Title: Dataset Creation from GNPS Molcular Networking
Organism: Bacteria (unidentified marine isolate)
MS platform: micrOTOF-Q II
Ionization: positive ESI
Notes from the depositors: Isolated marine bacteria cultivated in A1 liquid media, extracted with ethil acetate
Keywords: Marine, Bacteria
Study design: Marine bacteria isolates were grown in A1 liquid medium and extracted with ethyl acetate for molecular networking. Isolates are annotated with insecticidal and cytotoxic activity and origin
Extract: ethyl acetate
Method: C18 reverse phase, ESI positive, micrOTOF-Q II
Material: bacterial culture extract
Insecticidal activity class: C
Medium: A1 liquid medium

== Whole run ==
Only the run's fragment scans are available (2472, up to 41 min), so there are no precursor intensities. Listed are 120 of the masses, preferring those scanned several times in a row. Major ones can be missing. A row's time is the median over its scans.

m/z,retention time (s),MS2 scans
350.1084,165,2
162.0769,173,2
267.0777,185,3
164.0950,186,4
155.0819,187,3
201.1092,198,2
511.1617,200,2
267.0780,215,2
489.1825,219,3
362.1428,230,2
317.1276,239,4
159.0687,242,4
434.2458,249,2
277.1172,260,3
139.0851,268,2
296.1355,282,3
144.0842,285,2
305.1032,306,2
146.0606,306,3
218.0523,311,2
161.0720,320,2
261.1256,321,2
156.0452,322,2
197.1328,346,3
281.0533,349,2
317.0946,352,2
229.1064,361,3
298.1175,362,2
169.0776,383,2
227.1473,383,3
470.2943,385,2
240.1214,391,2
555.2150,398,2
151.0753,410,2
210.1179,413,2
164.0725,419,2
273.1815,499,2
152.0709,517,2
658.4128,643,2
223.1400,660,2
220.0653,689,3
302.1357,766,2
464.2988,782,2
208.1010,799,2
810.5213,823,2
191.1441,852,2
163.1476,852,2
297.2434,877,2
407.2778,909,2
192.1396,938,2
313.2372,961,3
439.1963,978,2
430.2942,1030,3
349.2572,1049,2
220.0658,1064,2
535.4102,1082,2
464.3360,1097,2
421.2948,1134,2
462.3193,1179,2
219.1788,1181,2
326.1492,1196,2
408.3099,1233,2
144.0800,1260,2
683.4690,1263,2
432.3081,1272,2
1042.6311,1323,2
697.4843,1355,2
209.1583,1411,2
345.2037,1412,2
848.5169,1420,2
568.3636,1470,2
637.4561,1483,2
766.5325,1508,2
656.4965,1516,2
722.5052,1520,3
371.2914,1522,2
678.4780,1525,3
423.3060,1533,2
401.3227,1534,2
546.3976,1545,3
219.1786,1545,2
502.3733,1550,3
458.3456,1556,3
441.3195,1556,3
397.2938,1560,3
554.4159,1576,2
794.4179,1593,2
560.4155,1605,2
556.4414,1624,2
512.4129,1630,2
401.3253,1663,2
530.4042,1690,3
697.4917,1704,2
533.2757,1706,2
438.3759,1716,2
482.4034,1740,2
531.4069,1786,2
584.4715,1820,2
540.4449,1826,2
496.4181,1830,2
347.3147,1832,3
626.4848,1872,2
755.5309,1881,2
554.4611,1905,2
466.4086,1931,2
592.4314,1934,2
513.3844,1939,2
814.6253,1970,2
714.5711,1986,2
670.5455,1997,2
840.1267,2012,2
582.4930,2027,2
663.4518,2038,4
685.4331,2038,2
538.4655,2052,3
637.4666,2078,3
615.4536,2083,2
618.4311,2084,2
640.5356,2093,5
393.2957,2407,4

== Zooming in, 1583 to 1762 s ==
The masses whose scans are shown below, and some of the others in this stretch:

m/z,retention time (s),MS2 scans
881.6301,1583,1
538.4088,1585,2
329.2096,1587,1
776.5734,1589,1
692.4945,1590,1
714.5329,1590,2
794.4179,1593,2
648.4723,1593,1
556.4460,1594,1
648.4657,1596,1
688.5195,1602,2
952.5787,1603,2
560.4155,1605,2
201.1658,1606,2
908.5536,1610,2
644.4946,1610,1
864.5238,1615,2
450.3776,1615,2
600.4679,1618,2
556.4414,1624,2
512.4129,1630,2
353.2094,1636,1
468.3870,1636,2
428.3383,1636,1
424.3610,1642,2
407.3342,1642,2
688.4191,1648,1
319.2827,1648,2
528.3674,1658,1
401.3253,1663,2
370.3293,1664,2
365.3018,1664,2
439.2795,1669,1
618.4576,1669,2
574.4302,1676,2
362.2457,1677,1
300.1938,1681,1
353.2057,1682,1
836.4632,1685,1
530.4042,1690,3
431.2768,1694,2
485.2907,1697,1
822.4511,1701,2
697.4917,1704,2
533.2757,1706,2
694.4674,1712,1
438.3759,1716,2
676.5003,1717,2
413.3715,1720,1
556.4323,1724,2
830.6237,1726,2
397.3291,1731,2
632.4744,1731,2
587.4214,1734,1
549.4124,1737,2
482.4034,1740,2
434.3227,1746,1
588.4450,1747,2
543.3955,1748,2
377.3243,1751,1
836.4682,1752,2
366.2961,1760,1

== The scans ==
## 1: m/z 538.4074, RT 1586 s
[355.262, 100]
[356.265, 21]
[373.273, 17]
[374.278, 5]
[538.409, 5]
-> C31H56NO6+; most likely C31H52O6 as [M+NH4]+. No structure assigned. Some main peaks are unassigned, so the spectrum may be mixed.

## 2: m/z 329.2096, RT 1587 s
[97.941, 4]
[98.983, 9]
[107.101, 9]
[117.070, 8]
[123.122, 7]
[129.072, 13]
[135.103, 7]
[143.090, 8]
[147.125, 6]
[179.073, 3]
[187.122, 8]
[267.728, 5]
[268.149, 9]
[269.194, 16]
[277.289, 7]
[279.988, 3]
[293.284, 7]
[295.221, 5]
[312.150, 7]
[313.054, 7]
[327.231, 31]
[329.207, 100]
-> Neutral losses: H2S to 295.221. Low-mass fragments fit 147.125 C5H15N4O+. No formula scored well. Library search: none.

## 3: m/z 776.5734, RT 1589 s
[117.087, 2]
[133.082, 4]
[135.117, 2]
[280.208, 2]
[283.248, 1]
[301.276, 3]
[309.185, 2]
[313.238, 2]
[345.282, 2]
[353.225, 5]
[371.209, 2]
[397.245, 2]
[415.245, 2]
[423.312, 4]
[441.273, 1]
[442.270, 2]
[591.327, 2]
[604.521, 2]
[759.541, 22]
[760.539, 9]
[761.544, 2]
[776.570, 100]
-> Neutral losses: NH3 to 759.541. Low-mass fragments fit 135.117 C10H15+. No formula scored well. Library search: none.

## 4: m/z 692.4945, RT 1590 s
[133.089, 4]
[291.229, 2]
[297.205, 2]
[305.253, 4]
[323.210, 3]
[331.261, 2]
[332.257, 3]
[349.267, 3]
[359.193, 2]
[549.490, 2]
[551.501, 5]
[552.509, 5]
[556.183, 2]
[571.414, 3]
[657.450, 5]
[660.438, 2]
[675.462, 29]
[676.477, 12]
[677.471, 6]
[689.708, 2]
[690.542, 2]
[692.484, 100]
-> Neutral losses: NH3 to 675.462, H2O + NH3 to 657.450. C36H70NO11+; most likely C36H66O11 as [M+NH4]+. No structure assigned. This scan alone may not settle the call.
Structure candidates for C36H66O11 [M+NH4]+, most likely first: CCCCCCCCCCc1ccc(OCCOCCOCCOCCOCCOCCOCCOCCOCCOCCO)cc1 (in silico) 10%; other 90%

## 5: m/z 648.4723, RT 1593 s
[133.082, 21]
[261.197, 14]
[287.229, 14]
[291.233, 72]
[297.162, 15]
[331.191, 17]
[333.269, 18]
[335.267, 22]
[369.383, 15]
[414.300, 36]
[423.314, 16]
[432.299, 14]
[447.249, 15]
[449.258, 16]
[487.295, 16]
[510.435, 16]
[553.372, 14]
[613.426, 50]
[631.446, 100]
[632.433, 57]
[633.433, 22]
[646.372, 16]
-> Neutral losses: NH3 to 631.446. Ion formula probably C34H66NO10+. This scan alone may not settle the call.

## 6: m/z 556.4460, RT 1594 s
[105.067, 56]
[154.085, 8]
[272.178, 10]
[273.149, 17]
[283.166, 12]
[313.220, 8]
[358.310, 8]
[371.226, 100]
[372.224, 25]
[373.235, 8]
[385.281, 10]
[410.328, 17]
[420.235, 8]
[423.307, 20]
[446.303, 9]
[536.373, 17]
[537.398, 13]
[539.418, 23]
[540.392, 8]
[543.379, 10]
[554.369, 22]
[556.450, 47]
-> Neutral losses: NH3 to 539.418. Ion formula probably C28H62NO9+. The call may need more than this one scan.

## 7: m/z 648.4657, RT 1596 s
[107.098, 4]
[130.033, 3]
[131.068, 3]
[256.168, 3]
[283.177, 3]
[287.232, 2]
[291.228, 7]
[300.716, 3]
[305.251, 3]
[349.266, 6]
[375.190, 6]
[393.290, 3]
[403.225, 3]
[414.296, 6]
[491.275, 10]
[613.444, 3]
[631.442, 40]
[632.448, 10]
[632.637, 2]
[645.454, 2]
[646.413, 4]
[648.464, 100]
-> C34H66NO10+; most likely C34H62O10 as [M+NH4]+. No structure assigned. This scan alone may not settle the call.
Structure candidates for C34H62O10 [M+NH4]+, most likely first: CCCCCCCCCCc1ccc(OCCOCCOCCOCCOCCOCCOCCOCCOCCO)cc1 (in silico) 13%; CCC(C)(C)c1ccc(OCCOCCOCCOCCOCCOCCOCCOCCOCCO)c(C(C)(C)CC)c1 6%; other 81%

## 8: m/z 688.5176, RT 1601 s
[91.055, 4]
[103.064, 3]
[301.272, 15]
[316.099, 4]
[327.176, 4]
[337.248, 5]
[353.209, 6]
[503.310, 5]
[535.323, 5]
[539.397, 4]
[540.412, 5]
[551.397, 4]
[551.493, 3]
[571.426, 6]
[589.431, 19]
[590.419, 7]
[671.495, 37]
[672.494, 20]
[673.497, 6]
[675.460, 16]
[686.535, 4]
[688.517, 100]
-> C34H74NO12+; most likely C34H70O12 as [M+NH4]+. No structure assigned. This scan alone may not settle the call.
Structure candidates for C34H70O12 [M+NH4]+, most likely first: CCCCCCCCCCCCOCCOCCOCCOCCOCCOCCOCCOCCOCCOCCOCCO 35%; other 65%

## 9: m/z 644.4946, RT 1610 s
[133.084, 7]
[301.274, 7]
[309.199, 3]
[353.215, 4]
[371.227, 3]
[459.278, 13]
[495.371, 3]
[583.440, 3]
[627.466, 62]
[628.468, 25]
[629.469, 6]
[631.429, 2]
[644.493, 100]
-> Neutral losses: NH3 to 627.466. C32H70NO11+; most likely C32H66O11 as [M+NH4]+. No structure assigned.
Structure candidates for C32H66O11 [M+NH4]+, most likely first: CCCCCCCCCCCCOCCOCCOCCOCCOCCOCCOCCOCCOCCOCCO 49%; other 51%

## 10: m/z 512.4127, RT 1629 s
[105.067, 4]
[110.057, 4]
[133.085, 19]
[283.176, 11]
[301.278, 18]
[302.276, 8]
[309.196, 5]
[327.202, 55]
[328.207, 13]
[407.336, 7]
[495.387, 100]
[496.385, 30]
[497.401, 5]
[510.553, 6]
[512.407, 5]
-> Ion formula C26H58NO8+; adduct and structure open. Class: Organooxygen compounds.

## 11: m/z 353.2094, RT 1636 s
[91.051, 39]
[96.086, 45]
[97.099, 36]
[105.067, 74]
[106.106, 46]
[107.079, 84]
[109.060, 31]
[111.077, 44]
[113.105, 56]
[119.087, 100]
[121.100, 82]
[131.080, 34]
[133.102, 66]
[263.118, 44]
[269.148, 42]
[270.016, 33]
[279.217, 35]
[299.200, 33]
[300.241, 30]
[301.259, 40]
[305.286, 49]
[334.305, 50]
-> Low-mass fragments fit 113.105 C6H13N2+, 107.079 C3H11N2O2+, 97.099 C7H13+. No formula scored well. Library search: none.

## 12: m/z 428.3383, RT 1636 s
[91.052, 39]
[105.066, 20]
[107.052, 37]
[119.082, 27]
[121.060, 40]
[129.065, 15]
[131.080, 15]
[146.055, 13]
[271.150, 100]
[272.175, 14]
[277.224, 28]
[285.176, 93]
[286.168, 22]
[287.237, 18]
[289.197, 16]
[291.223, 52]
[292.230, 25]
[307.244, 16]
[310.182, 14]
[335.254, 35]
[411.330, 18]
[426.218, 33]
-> Ion formula probably C24H46NO5+. This scan alone may not settle the call. Some main peaks are unassigned, so the spectrum may be mixed.

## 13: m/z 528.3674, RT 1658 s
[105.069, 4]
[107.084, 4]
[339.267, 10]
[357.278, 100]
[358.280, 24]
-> Ion formula probably C32H50NO5+.

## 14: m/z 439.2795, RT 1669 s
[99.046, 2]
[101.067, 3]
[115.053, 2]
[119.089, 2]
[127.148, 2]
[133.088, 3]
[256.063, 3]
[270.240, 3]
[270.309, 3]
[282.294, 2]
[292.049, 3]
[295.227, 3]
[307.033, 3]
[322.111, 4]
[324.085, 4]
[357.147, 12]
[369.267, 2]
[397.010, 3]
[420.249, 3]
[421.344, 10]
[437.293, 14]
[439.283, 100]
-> Low-mass fragments fit 127.148 C9H19+. No formula scored well. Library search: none.

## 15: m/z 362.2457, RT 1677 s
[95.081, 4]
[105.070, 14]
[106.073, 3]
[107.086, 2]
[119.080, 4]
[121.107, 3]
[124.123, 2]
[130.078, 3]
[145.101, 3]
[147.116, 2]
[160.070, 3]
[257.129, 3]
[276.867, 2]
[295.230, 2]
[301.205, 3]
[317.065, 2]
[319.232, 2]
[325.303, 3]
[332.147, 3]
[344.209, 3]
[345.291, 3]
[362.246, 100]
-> Low-mass fragments fit 145.101 C11H13+, 107.086 C8H11+, 105.070 C8H9+. No formula scored well. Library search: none.

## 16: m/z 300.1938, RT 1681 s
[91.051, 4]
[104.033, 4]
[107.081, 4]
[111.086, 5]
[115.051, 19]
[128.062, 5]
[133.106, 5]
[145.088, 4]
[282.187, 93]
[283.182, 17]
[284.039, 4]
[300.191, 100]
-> Ion formula probably C19H26NO2+.
Structure candidates for C19H25NO2 [M+H]+, most likely first: C=CCN1CCC23CCCCC2(O)C1Cc1ccc(O)cc13 14%; other 86%

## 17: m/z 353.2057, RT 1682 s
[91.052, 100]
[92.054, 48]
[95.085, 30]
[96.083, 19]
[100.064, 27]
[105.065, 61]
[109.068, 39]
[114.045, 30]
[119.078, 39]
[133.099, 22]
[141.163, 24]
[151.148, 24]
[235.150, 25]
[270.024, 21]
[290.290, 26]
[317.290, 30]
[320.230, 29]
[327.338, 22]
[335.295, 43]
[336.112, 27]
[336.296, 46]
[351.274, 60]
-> Low-mass fragments fit 151.148 C11H19+, 141.163 C10H21+. No formula scored well. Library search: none.

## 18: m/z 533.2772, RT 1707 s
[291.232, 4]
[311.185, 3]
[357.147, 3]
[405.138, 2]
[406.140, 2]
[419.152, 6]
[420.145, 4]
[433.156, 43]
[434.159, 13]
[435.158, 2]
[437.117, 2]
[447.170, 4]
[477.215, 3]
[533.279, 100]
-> Assigned ions: 477.215 C31H29N2O3+, 447.170 C29H23N2O3+, 433.156 C28H21N2O3+. Level 3: C35H36N2O3 | [M+H]+ | 2-Anilino-3-methyl-6-(dibutylamino)fluoran or isomer | CCCCN(CCCC)c1ccc2c(c1)Oc1cc(C)c(Nc3ccccc3)cc1C21OC(=O)c2ccccc21. Belongs to Organoheterocyclic compounds > Benzopyrans.

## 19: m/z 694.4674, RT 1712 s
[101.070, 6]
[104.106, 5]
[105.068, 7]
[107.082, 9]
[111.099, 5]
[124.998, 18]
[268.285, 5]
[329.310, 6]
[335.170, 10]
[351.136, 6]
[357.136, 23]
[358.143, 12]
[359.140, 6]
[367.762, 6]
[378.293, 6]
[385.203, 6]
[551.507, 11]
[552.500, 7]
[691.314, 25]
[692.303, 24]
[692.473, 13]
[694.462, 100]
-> Low-mass fragments fit 104.106 C5H14NO+, 101.070 C4H9N2O+. Possible markers: 104.106 (choline). No formula scored well. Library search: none.

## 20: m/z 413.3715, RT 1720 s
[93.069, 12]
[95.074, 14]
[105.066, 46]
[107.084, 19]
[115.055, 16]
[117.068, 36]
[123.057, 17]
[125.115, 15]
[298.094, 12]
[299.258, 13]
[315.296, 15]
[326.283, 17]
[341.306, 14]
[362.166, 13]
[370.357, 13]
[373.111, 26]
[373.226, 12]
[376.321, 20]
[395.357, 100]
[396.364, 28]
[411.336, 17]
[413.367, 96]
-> Neutral losses: H2O to 395.357. Ranked ion formulas (unconfirmed): C24H49N2O3+, score 0.89. If right, neutral C24H48N2O3, [M+H]+. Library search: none.

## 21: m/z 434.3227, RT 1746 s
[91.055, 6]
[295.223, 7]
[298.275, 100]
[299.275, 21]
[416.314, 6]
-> Ranked ion formulas (unconfirmed): C26H44NO4+, score 0.73. Under C26H44NO4+: fragments: 416.314 C26H42NO3+, 299.275 C22H35+, 298.275 C18H36NO2+, 295.223 C18H31O3+, 91.055 C7H7+. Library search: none.

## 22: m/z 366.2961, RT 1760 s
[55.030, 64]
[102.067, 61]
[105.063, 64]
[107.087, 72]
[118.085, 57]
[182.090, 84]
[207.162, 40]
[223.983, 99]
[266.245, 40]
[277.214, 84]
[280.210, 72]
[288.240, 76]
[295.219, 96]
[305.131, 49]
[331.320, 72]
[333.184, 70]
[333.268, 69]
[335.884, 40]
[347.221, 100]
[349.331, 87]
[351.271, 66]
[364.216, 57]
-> Low-mass fragments fit 118.085 C5H12NO2+, 107.087 C8H11+, 55.030 C2H3N2+. No formula scored well. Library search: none.

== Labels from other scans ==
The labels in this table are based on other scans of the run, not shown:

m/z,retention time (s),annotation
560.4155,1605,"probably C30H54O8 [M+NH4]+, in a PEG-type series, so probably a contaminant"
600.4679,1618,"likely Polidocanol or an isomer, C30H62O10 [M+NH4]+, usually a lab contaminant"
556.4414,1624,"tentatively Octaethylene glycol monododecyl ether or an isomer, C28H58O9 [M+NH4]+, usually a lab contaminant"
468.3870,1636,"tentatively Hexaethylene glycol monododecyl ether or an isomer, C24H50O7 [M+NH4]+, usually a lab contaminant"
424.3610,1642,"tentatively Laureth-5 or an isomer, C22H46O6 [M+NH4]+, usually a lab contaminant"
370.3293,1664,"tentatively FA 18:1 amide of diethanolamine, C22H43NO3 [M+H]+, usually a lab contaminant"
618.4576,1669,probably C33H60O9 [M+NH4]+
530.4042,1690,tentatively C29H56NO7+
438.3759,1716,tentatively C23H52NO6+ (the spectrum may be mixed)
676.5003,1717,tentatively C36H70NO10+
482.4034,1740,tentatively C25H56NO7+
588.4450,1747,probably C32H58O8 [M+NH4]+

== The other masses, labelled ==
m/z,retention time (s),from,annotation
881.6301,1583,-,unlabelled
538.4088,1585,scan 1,probably C31H52O6 [M+NH4]+ (the spectrum may be mixed)
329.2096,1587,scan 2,unlabelled
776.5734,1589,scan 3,unlabelled
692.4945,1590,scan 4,"probably C36H66O11 [M+NH4]+, in a PEG-type series, so probably a contaminant"
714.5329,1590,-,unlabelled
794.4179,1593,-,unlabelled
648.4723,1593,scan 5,"tentatively C34H66NO10+, in a PEG-type series, so probably a contaminant"
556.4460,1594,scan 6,tentatively C28H62NO9+
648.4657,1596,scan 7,"probably C34H62O10 [M+NH4]+, in a PEG-type series, so probably a contaminant"
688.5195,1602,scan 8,probably C34H70O12 [M+NH4]+
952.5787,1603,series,"likely an ethoxylated polymer, in a series 44.026 Da apart in neutral mass"
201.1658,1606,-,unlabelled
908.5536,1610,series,"likely an ethoxylated polymer, in a series 44.026 Da apart in neutral mass"
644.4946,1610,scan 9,probably C32H66O11 [M+NH4]+
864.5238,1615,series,"likely an ethoxylated polymer, in a series 44.026 Da apart in neutral mass"
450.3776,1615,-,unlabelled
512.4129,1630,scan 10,"C26H58NO8+, in a PEG-type series, so probably a contaminant"
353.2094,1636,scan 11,unlabelled
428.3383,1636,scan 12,"tentatively C24H46NO5+ (the spectrum may be mixed), in a PEG-type series, so probably a contaminant"
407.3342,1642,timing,"probably [M+H]+ of the molecule that gives 424.3610 (tentatively Laureth-5 or an isomer), usually a lab contaminant"
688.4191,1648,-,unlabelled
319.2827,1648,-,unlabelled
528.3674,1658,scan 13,tentatively C32H50NO5+
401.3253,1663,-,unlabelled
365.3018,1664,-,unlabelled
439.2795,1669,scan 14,unlabelled
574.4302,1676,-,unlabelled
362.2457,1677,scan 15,unlabelled
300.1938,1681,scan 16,tentatively C19H26NO2+
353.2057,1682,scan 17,unlabelled
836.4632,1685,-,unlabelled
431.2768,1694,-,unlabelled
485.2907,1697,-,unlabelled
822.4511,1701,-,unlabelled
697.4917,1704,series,"likely an ethoxylated polymer, in a series 44.026 Da apart in neutral mass"
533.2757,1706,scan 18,"tentatively 2-Anilino-3-methyl-6-(dibutylamino)fluoran or an isomer, C35H36N2O3 [M+H]+, usually a lab contaminant"
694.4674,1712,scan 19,unlabelled
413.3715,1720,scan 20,unlabelled
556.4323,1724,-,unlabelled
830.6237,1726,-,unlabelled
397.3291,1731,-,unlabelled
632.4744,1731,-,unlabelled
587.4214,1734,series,"likely an ethoxylated polymer, in a series 44.026 Da apart in neutral mass"
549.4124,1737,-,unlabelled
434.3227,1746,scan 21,unlabelled
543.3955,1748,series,"likely an ethoxylated polymer, in a series 44.026 Da apart in neutral mass"
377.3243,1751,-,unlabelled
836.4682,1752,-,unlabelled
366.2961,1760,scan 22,unlabelled

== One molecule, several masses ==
- At 1642 s, 2 masses probably come from one molecule, tentatively Laureth-5 or an isomer (C22H46O6), usually a lab contaminant: 424.3610 [M+NH4]+ and 407.3342 [M+H]+.